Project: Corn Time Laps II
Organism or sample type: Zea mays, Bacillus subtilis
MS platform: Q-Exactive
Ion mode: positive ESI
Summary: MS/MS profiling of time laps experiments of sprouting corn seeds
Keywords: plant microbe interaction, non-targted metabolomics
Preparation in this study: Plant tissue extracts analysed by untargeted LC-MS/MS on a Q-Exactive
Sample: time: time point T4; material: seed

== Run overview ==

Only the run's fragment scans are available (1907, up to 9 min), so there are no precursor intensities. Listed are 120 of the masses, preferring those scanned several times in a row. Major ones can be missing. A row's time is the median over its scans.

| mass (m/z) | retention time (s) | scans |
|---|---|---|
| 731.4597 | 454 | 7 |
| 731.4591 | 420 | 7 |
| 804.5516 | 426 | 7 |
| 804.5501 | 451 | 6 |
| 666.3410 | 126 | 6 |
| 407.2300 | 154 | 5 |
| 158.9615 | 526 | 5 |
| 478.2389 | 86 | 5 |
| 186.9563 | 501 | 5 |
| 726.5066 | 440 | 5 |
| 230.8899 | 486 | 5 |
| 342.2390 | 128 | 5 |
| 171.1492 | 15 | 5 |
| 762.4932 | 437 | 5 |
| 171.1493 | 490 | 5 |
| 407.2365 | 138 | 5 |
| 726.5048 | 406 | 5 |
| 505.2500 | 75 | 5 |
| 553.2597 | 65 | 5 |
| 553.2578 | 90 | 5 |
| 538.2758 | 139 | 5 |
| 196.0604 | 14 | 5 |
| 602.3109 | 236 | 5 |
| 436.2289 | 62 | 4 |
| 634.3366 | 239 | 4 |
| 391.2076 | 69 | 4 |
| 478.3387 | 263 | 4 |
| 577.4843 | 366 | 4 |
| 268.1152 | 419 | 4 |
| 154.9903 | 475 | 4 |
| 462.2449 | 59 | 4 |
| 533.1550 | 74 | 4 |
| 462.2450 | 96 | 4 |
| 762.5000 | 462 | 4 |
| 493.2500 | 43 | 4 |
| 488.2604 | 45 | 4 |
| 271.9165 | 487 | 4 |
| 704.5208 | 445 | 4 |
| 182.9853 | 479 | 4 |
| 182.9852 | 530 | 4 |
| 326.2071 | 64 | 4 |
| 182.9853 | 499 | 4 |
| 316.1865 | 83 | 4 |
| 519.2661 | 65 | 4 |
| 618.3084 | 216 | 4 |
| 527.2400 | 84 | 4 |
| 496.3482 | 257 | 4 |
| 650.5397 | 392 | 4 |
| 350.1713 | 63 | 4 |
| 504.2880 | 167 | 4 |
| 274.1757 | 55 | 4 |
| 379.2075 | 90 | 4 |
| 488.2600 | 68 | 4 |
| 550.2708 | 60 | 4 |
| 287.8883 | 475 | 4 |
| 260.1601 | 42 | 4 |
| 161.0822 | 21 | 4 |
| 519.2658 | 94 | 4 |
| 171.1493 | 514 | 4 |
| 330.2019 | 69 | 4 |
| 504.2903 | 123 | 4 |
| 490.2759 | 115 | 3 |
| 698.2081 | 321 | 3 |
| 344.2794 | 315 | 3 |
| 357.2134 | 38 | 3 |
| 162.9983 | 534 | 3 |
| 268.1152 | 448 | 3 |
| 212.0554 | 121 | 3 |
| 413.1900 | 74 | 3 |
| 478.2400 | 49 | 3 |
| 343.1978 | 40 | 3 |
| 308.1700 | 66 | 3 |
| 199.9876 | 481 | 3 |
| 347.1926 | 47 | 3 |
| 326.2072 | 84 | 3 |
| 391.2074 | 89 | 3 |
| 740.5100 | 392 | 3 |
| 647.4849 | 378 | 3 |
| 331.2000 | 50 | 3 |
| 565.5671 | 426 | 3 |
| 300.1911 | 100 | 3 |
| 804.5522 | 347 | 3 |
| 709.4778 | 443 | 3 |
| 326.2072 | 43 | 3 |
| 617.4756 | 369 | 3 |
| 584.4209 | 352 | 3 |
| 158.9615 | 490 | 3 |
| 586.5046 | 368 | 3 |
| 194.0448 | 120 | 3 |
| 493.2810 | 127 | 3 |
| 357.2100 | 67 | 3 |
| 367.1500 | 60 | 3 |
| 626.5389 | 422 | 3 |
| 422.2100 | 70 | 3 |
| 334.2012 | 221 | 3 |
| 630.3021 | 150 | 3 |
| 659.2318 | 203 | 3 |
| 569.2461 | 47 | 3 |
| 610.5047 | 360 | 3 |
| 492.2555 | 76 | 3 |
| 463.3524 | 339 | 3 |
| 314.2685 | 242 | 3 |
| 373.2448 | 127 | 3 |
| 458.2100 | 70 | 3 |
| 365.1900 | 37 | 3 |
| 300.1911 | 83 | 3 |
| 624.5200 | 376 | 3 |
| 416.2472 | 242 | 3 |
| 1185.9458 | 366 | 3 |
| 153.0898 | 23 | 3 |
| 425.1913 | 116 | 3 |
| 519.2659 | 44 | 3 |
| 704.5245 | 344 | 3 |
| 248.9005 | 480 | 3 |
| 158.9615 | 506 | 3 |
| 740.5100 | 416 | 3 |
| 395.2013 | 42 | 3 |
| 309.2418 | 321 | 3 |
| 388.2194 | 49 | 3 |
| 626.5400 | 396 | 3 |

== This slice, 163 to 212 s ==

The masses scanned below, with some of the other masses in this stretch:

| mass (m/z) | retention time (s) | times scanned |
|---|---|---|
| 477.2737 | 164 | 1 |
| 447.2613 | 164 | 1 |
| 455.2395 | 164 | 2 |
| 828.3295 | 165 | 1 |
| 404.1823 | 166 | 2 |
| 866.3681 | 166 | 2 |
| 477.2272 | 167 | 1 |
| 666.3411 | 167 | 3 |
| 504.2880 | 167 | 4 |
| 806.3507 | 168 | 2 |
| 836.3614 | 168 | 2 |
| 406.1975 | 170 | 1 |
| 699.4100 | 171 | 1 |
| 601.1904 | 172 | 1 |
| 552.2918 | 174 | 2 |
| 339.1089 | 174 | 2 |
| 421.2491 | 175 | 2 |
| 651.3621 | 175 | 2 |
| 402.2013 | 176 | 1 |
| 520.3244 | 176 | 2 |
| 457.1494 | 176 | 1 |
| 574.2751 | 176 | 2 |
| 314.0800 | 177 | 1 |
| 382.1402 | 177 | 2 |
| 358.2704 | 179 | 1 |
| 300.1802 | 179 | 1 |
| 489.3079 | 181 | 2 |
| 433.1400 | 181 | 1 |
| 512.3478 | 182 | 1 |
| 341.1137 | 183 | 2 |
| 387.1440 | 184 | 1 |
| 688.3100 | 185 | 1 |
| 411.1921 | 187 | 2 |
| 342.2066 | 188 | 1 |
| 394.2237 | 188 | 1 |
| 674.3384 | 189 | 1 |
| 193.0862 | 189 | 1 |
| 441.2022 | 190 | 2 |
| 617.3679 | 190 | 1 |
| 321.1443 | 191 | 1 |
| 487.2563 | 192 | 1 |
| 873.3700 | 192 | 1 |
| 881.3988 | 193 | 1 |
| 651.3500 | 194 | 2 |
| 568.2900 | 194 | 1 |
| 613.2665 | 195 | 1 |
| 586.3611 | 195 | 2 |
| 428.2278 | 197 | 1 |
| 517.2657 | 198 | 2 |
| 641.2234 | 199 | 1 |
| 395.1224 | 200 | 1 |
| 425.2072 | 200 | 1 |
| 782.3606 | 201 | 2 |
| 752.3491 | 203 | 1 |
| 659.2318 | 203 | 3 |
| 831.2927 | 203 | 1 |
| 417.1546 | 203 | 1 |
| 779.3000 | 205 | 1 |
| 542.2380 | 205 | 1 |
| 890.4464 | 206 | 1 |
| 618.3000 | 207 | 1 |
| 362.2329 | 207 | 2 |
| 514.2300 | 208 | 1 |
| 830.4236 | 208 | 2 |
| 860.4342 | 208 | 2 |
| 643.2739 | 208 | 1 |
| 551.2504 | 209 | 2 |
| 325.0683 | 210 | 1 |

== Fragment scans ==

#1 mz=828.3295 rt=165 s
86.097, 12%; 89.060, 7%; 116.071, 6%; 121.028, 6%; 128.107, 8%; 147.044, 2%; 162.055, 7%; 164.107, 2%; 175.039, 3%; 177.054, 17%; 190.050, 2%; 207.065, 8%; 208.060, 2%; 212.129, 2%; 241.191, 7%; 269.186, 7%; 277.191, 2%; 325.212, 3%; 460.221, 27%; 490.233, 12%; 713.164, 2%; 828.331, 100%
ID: C42H51N3NaO13+; most likely C42H51N3O13 as [M+Na]+. No structure assigned. Another ion of the same compound would help confirm this.
Peak formulas, by exact mass: 86.097 C5H12N+ | 89.060 C4H9O2+ | 116.071 C5H10NO2+ | 121.028 C7H5O2+ | 128.107 C7H14NO+ | 147.044 C9H7O2+ | 162.055 C9H8NO2+ | 164.107 C10H14NO+ | 175.039 C10H7O3+ | 177.054 C10H9O3+ | 190.050 C10H8NO3+ | 207.065 C11H11O4+ | 208.060 C10H10NO4+ | 212.129 C11H18NO3+ | 241.191 C13H25N2O2+ | 269.186 C14H25N2O3+ | 277.191 C16H25N2O2+ | 325.212 C17H29N2O4+ | 828.331 C42H51N3NaO13+ precursor

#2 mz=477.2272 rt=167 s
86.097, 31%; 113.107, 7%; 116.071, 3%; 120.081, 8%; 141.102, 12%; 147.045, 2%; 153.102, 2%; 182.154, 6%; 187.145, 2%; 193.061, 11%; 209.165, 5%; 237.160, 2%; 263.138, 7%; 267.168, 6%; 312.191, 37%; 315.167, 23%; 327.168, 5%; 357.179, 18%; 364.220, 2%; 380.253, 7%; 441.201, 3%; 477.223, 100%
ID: By mass alone: 153.102 C8H13N2O+, 141.102 C7H13N2O+, 120.081 C8H10N+, 116.071 C5H10NO2+, 113.107 C6H13N2+, 86.097 C5H12N+. Possible markers: 120.081 (phenylalanine immonium), 86.097 (leucine or isoleucine immonium).

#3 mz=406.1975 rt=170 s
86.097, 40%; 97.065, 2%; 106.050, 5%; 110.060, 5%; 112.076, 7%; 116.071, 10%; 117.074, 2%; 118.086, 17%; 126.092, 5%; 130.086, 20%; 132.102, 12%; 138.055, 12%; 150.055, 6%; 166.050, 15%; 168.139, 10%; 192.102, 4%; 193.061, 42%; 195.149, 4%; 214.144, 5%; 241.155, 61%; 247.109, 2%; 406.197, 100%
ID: C20H28N3O6+; most likely C20H27N3O6 as [M+H]+. No structure assigned.
Peak formulas, by exact mass: 86.097 C5H12N+ | 106.050 C3H8NO3+ | 110.060 C6H8NO+ | 112.076 C6H10NO+ | 116.071 C5H10NO2+ | 118.086 C5H12NO2+ | 126.092 C7H12NO+ | 130.086 C6H12NO2+ | 132.102 C6H14NO2+ | 138.055 C7H8NO2+ | 150.055 C8H8NO2+ | 166.050 C8H8NO3+ | 168.139 C10H18NO+ | 192.102 C11H14NO2+ | 193.061 C9H9N2O3+ | 195.149 C11H19N2O+ | 214.144 C11H20NO3+ | 241.155 C12H21N2O3+ | 406.197 C20H28N3O6+ precursor

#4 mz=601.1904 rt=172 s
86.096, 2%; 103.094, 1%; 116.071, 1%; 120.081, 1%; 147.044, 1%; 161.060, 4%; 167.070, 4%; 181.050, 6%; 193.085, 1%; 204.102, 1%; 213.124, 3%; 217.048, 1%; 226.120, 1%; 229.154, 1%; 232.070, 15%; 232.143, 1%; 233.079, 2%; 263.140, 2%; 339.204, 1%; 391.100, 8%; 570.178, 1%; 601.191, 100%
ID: By mass alone: 120.081 C8H10N+, 116.071 C5H10NO2+, 86.096 C5H12N+.

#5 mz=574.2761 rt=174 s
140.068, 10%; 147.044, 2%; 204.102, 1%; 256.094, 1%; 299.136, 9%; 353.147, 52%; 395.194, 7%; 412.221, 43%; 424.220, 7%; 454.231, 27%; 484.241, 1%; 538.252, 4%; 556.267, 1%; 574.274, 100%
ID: Ranked ion formulas (unconfirmed): C25H46NNaO10P+ 0.13.

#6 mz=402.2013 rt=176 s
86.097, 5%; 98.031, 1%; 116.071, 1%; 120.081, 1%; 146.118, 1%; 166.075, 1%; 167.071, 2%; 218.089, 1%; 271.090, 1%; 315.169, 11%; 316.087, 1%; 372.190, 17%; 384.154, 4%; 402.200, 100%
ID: Ion formula probably C19H29N3NaO5+.
Peak formulas, by exact mass: 86.097 C5H12N+ | 116.071 C5H10NO2+ | 120.081 C8H10N+ | 146.118 C7H16NO2+ | 167.071 C9H11O3+ | 315.169 C16H24N2NaO3+ | 372.190 C18H27N3NaO4+ | 402.200 C19H29N3NaO5+ precursor

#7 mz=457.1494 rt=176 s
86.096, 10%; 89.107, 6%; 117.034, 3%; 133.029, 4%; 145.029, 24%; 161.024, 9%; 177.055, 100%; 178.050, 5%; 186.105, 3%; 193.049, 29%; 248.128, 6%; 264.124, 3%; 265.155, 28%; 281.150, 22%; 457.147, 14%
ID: By mass alone: 89.107 C4H13N2+, 86.096 C5H12N+.

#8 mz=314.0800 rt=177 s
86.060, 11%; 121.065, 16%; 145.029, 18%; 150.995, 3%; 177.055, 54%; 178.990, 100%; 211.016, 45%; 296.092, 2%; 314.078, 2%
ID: Ranked ion formulas (unconfirmed): C13H17NO6P+ 0.19. By mass alone: 121.065 C8H9O+, 86.060 C4H8NO+.

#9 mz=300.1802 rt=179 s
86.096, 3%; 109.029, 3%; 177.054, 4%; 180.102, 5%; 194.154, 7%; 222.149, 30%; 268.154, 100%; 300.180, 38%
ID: Ion formula probably C15H26NO5+.
Peak formulas, by exact mass: 180.102 C10H14NO2+ | 194.154 C12H20NO+ | 222.149 C13H20NO2+ | 268.154 C14H22NO4+ | 300.180 C15H26NO5+ precursor

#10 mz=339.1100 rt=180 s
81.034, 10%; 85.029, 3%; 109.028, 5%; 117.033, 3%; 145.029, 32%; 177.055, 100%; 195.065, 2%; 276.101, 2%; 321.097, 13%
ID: [M+H-H2O]+ of C16H20O9; a weak lead is HY-N2723, COc1cc(C=CC(=O)OCC2OC(O)C(O)C(O)C2O)ccc1O or something close to it. Class: Cinnamic acids and derivatives.
Ranked candidates for C16H20O9 [M+H-H2O]+: HY-N2723, COc1cc(C=CC(=O)OCC2OC(O)C(O)C(O)C2O)ccc1O: 19% | Feruloyl Hexoside, COc1cc(C=CC(=O)OC2OC(CO)C(O)C(O)C2O)ccc1O: 14% | something else: 67%
Peak formulas, by exact mass: 81.034 C5H5O+ | 109.028 C6H5O2+ | 145.029 C9H5O2+ | 177.055 C10H9O3+ | 321.097 C16H17O7+

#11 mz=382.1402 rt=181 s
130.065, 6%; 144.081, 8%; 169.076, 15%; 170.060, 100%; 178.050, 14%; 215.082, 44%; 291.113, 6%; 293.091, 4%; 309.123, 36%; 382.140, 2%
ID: C20H20N3O5+; most likely C20H19N3O5 as [M+H]+. No structure assigned.
Peak formulas, by exact mass: 130.065 C9H8N+ | 144.081 C10H10N+ | 169.076 C11H9N2+ | 170.060 C11H8NO+ | 178.050 C9H8NO3+ | 215.082 C12H11N2O2+ | 291.113 C18H15N2O2+ | 309.123 C18H17N2O3+ | 382.140 C20H20N3O5+ precursor

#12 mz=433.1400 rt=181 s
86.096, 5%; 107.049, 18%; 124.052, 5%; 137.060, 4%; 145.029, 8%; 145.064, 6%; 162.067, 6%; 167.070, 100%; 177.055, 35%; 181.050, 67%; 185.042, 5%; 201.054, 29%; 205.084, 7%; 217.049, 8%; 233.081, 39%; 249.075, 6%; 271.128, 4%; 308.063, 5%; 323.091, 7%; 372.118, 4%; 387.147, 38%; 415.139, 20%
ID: Ranked ion formulas (unconfirmed): C24H21N2O6+ 0.35.

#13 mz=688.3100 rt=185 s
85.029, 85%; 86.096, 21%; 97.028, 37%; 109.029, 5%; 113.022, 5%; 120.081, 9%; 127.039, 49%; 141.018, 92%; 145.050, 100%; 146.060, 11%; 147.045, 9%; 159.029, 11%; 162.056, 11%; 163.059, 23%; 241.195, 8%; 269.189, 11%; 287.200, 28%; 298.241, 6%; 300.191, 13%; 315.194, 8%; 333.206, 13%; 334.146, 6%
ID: By mass alone: 120.081 C8H10N+, 109.029 C6H5O2+, 86.096 C5H12N+, 85.029 C4H5O2+. Possible markers: 86.096 (leucine or isoleucine immonium).

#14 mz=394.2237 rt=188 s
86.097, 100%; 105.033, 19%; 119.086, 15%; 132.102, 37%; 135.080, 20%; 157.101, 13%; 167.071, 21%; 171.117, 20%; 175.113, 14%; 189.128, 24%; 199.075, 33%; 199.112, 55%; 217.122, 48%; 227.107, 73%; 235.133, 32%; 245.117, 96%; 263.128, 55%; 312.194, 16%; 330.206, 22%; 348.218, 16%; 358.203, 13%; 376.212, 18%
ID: C21H32NO6+; most likely C21H31NO6 as [M+H]+. No structure assigned.
Peak formulas, by exact mass: 86.097 C5H12N+ | 105.033 C7H5O+ | 119.086 C9H11+ | 132.102 C6H14NO2+ | 135.080 C9H11O+ | 157.101 C12H13+ | 167.071 C9H11O3+ | 171.117 C13H15+ | 175.113 C12H15O+ | 189.128 C13H17O+ | 199.075 C13H11O2+ | 199.112 C14H15O+ | 217.122 C14H17O2+ | 235.133 C14H19O3+ | 245.117 C15H17O3+ | 263.128 C15H19O4+ | 312.194 C20H26NO2+ | 330.206 C20H28NO3+ | 348.218 C20H30NO4+ | 358.203 C21H28NO4+ | 376.212 C21H30NO5+

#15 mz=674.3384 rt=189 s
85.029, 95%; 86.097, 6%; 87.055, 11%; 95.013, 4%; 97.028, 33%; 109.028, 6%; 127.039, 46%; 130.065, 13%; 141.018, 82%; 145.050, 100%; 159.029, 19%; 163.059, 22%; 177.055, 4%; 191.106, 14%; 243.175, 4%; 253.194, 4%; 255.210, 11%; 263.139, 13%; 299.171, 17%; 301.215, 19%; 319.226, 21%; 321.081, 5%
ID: C32H52NO14+; most likely C32H48O14 as [M+NH4]+. No structure assigned.
Peak formulas, by exact mass: 85.029 C4H5O2+ | 95.013 C5H3O2+ | 97.028 C5H5O2+ | 109.028 C6H5O2+ | 127.039 C6H7O3+ | 141.018 C6H5O4+ | 145.050 C6H9O4+ | 159.029 C6H7O5+ | 163.059 C6H11O5+ | 177.055 C10H9O3+ | 191.106 C12H15O2+ | 243.175 C17H23O+ | 253.194 C19H25+ | 255.210 C19H27+ | 299.171 C12H27O8+ | 301.215 C20H29O2+ | 319.226 C20H31O3+ | 321.081 C12H17O10+

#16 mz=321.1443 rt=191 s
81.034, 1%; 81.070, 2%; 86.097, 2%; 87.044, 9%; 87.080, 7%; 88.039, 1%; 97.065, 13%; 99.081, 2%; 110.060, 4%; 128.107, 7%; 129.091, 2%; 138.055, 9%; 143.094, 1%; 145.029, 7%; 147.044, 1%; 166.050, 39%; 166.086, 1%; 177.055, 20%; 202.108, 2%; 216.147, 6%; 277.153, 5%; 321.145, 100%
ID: Ranked ion formulas (unconfirmed): C16H21N2O5+ 0.68. The first would be C16H20N2O5 as [M+H]+. Assuming C16H21N2O5+: assigned ions: 277.153 C15H21N2O3+, 202.108 C9H16NO4+, 177.055 C10H9O3+, 166.050 C8H8NO3+, 145.029 C9H5O2+, 138.055 C7H8NO2+, 129.091 C7H13O2+, 128.107 C7H14NO+, 110.060 C6H8NO+, 99.081 C6H11O+, 97.065 C6H9O+, 87.080 C5H11O+, 87.044 C4H7O2+, 86.097 C5H12N+, 81.070 C6H9+.

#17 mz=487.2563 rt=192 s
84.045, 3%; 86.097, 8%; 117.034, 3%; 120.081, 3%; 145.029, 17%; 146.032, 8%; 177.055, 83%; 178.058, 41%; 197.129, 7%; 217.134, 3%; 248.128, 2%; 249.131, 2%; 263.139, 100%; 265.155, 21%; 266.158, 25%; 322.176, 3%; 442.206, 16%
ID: C25H35N4O6+; most likely C25H34N4O6 as [M+H]+. No structure assigned.
Peak formulas, by exact mass: 86.097 C5H12N+ | 145.029 C9H5O2+ | 177.055 C10H9O3+ | 197.129 C10H17N2O2+ | 263.139 C14H19N2O3+ | 265.155 C14H21N2O3+

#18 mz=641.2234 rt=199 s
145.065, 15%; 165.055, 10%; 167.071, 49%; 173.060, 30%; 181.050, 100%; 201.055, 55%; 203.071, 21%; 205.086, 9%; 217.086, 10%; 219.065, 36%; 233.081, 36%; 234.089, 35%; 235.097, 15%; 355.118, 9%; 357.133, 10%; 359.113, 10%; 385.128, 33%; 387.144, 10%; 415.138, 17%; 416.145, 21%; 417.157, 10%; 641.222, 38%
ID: C33H37O13+; most likely C33H36O13 as [M+H]+. No structure assigned. Class: Furanoid lignans.
Peak formulas, by exact mass: 145.065 C10H9O+ | 165.055 C9H9O3+ | 167.071 C9H11O3+ | 173.060 C11H9O2+ | 181.050 C9H9O4+ | 201.055 C12H9O3+ | 203.071 C12H11O3+ | 205.086 C12H13O3+ | 217.086 C13H13O3+ | 219.065 C12H11O4+ | 233.081 C13H13O4+ | 234.089 C13H14O4+• | 235.097 C13H15O4+ | 355.118 C20H19O6+ | 357.133 C20H21O6+ | 359.113 C19H19O7+ | 385.128 C21H21O7+ | 387.144 C21H23O7+ | 415.138 C22H23O8+ | 416.145 C22H24O8+• | 417.157 C22H25O8+ | 641.222 C33H37O13+ precursor

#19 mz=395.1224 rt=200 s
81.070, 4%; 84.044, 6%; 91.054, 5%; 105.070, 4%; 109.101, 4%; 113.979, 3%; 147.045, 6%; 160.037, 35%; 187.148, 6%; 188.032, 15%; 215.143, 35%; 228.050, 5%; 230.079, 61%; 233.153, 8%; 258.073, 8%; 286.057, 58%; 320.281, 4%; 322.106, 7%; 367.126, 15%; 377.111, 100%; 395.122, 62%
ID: Ranked ion formulas (unconfirmed): C14H24N2O9P+ 0.42. Neutral losses: H2O to 377.111, CO to 367.126. By mass alone: 91.054 C7H7+, 84.044 C4H6NO+.

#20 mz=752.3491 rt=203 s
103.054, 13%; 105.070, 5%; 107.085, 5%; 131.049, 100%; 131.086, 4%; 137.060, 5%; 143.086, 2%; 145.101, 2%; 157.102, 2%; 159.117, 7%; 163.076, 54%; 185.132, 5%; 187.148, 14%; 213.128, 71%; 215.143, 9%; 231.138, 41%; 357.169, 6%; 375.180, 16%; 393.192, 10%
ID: Ranked ion formulas (unconfirmed): C37H54NO15+ 0.56. The first would be C37H50O15 as [M+NH4]+. Assuming C37H54NO15+: fragment formulas: 393.192 C21H29O7+, 375.180 C21H27O6+, 357.169 C21H25O5+, 231.138 C15H19O2+, 215.143 C15H19O+, 213.128 C15H17O+, 187.148 C14H19+, 185.132 C14H17+, 163.076 C10H11O2+, 159.117 C12H15+, 137.060 C8H9O2+, 131.049 C9H7O+, 107.085 C8H11+, 105.070 C8H9+, 103.054 C8H7+.

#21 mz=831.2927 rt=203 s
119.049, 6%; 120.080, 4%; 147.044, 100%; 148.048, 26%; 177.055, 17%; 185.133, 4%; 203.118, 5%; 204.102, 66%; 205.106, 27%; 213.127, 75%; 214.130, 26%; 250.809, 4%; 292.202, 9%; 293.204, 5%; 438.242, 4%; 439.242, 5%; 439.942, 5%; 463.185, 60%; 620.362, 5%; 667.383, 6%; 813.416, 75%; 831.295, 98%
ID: Ion formula probably C41H48N2NaO15+. Another ion of the same compound would help confirm this.
Peak formulas, by exact mass: 119.049 C8H7O+ | 120.080 C8H10N+ | 147.044 C9H7O2+ | 177.055 C10H9O3+ | 185.133 C14H17+ | 203.118 C12H15N2O+ | 204.102 C12H14NO2+ | 213.127 C15H17O+ | 831.295 C41H48N2NaO15+ precursor

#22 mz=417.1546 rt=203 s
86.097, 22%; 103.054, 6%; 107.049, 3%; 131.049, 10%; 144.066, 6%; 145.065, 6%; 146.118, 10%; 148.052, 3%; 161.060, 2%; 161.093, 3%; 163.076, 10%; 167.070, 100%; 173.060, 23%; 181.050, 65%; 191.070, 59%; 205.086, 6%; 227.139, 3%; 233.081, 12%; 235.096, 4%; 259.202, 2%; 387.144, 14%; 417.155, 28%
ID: Neutral losses: CH2O to 387.144. By mass alone: 146.118 C7H16NO2+, 144.066 C6H10NO3+, 103.054 C8H7+, 86.097 C5H12N+. Possible markers: 86.097 (leucine or isoleucine immonium).

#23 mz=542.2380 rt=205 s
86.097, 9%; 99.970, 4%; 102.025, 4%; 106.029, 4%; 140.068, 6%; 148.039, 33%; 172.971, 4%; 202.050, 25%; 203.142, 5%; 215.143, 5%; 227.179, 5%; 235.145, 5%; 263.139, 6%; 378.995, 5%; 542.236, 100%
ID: [M+H]+ of C29H35NO9; best candidate, uncertain: 7-deacetylpyripyropene A, CC(=O)OCC1(C)C(OC(C)=O)CCC2(C)C1CC(O)C1(C)Oc3cc(-c4cccnc4)oc(=O)c3C(O)C21. Class: Steroids and steroid derivatives.
Ranked candidates for C29H35NO9 [M+H]+: 7-deacetylpyripyropene A, CC(=O)OCC1(C)C(OC(C)=O)CCC2(C)C1CC(O)C1(C)Oc3cc(-c4cccnc4)oc(=O)c3C(O)C21: 52% | 11-deacetyl pyripyropene A, CC(=O)OC1CCC2(C)C(CC(OC(C)=O)C3(C)Oc4cc(-c5cccnc5)oc(=O)c4C(O)C23)C1(C)CO: 21% | 1-deacetylpyripyropene A, CC(=O)OCC1(C)C(O)CCC2(C)C1CC(OC(C)=O)C1(C)Oc3cc(-c4cccnc4)oc(=O)c3C(O)C21: 15% | something else: 12%
Peak formulas, by exact mass: 86.097 C5H12N+ | 106.029 C6H4NO+ | 148.039 C8H6NO2+ | 202.050 C11H8NO3+ | 203.142 C14H19O+ | 215.143 C15H19O+ | 227.179 C17H23+ | 542.236 C29H36NO9+ precursor

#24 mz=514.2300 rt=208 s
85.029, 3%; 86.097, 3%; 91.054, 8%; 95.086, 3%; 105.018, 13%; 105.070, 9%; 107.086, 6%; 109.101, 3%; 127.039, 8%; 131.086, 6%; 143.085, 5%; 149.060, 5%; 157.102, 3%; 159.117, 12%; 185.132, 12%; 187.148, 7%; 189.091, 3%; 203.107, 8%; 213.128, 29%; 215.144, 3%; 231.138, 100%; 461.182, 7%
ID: C24H36NO11+; most likely C24H32O11 as [M+NH4]+. No structure assigned.
Peak formulas, by exact mass: 91.054 C7H7+ | 105.018 C3H5O4+ | 105.070 C8H9+ | 107.086 C8H11+ | 127.039 C6H7O3+ | 131.086 C10H11+ | 143.085 C11H11+ | 149.060 C9H9O2+ | 159.117 C12H15+ | 185.132 C14H17+ | 187.148 C14H19+ | 203.107 C13H15O2+ | 213.128 C15H17O+ | 231.138 C15H19O2+ | 461.182 C24H29O9+

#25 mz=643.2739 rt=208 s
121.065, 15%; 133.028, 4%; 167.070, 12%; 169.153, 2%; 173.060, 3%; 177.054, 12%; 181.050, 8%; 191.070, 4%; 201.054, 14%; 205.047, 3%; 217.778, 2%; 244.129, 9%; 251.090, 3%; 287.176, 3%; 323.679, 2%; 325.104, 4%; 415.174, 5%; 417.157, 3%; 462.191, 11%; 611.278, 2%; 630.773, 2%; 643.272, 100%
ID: Ranked ion formulas (unconfirmed): C32H44NaO12+ 0.08. By mass alone: 121.065 C8H9O+.

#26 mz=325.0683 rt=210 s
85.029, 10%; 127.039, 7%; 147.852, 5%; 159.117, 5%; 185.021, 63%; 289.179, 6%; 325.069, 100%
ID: Ion formula probably C16H14NaO6+.
Peak formulas, by exact mass: 85.029 C4H5O2+ | 127.039 C6H7O3+ | 185.021 C9H6NaO3+ | 325.069 C16H14NaO6+ precursor

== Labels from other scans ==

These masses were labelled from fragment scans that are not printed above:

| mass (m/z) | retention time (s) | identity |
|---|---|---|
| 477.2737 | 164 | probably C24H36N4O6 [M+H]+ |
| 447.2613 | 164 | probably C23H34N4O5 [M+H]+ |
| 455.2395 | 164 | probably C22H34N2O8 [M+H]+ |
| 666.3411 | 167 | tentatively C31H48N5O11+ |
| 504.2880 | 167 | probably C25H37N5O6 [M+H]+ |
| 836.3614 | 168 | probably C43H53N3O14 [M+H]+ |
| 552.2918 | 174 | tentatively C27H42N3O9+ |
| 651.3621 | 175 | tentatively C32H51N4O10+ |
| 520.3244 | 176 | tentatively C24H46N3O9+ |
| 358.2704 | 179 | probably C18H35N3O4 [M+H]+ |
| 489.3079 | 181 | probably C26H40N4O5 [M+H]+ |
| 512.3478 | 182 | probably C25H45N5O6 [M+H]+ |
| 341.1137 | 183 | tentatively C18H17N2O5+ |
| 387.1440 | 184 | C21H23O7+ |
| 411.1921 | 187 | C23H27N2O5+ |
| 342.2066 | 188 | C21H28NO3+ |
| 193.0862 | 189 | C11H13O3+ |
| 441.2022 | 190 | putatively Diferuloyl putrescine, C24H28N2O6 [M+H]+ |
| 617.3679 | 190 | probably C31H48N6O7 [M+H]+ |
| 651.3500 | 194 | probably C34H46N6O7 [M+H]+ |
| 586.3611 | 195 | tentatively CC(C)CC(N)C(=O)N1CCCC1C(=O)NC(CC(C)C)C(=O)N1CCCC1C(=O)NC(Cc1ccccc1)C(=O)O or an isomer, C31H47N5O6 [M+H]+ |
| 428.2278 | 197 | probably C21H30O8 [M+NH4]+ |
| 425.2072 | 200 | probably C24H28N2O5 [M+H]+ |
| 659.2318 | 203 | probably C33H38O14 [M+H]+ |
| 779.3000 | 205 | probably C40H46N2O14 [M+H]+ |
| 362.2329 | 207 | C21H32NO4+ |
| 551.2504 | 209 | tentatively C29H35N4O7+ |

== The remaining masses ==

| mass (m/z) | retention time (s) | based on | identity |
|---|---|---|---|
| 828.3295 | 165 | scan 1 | probably C42H51N3O13 [M+Na]+ |
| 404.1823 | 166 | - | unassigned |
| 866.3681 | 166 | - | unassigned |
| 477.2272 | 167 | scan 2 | unassigned |
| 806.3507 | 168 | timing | probably [M+H]+ of the molecule that gives 828.3295 (C42H51N3O13) |
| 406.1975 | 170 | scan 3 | probably C20H27N3O6 [M+H]+ |
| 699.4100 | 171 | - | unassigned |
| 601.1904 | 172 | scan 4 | unassigned |
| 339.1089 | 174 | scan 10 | tentatively HY-N2723 or an isomer, C16H20O9 [M+H-H2O]+ |
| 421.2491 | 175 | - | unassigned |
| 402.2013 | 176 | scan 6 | tentatively C19H29N3NaO5+ |
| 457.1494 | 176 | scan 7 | unassigned |
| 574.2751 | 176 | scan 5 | unassigned |
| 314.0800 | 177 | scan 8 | unassigned |
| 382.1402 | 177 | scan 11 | probably C20H19N3O5 [M+H]+ |
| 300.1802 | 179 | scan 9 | tentatively C15H26NO5+ |
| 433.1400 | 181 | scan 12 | unassigned |
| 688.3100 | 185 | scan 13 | unassigned |
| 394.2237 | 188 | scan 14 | probably C21H31NO6 [M+H]+ |
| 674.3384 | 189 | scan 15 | probably C32H48O14 [M+NH4]+ |
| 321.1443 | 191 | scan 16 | unassigned |
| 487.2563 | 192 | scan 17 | probably C25H34N4O6 [M+H]+ |
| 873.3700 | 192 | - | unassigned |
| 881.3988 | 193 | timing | probably [2M+H]+ of the molecule that gives 441.2022 (putatively Diferuloyl putrescine) |
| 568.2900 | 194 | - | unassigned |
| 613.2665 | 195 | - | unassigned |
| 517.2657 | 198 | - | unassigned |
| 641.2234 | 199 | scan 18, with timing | probably [M+H-H2O]+ of the molecule that gives 659.2318 (C33H38O14) |
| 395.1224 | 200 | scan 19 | unassigned |
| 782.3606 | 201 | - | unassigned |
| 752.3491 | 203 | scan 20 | unassigned |
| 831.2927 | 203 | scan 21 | tentatively C41H48N2NaO15+ |
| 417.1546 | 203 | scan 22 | unassigned |
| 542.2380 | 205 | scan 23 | tentatively 7-deacetylpyripyropene A, C29H35NO9 [M+H]+ |
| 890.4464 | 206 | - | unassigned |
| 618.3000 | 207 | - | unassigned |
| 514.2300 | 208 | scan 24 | probably C24H32O11 [M+NH4]+ |
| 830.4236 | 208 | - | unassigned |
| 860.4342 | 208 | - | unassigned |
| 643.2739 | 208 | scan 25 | unassigned |
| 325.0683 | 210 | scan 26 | tentatively C16H14NaO6+ |

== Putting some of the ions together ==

- At 165 s, 2 masses probably come from one molecule, C42H51N3O13: 828.3295 [M+Na]+ and 806.3507 [M+H]+.
- At 190 s, 2 masses probably come from one molecule, putatively Diferuloyl putrescine (C24H28N2O6): 441.2022 [M+H]+ and 881.3988 [2M+H]+.
- At 203 s, 2 masses probably come from one molecule, C33H38O14: 659.2318 [M+H]+ and 641.2234 [M+H-H2O]+.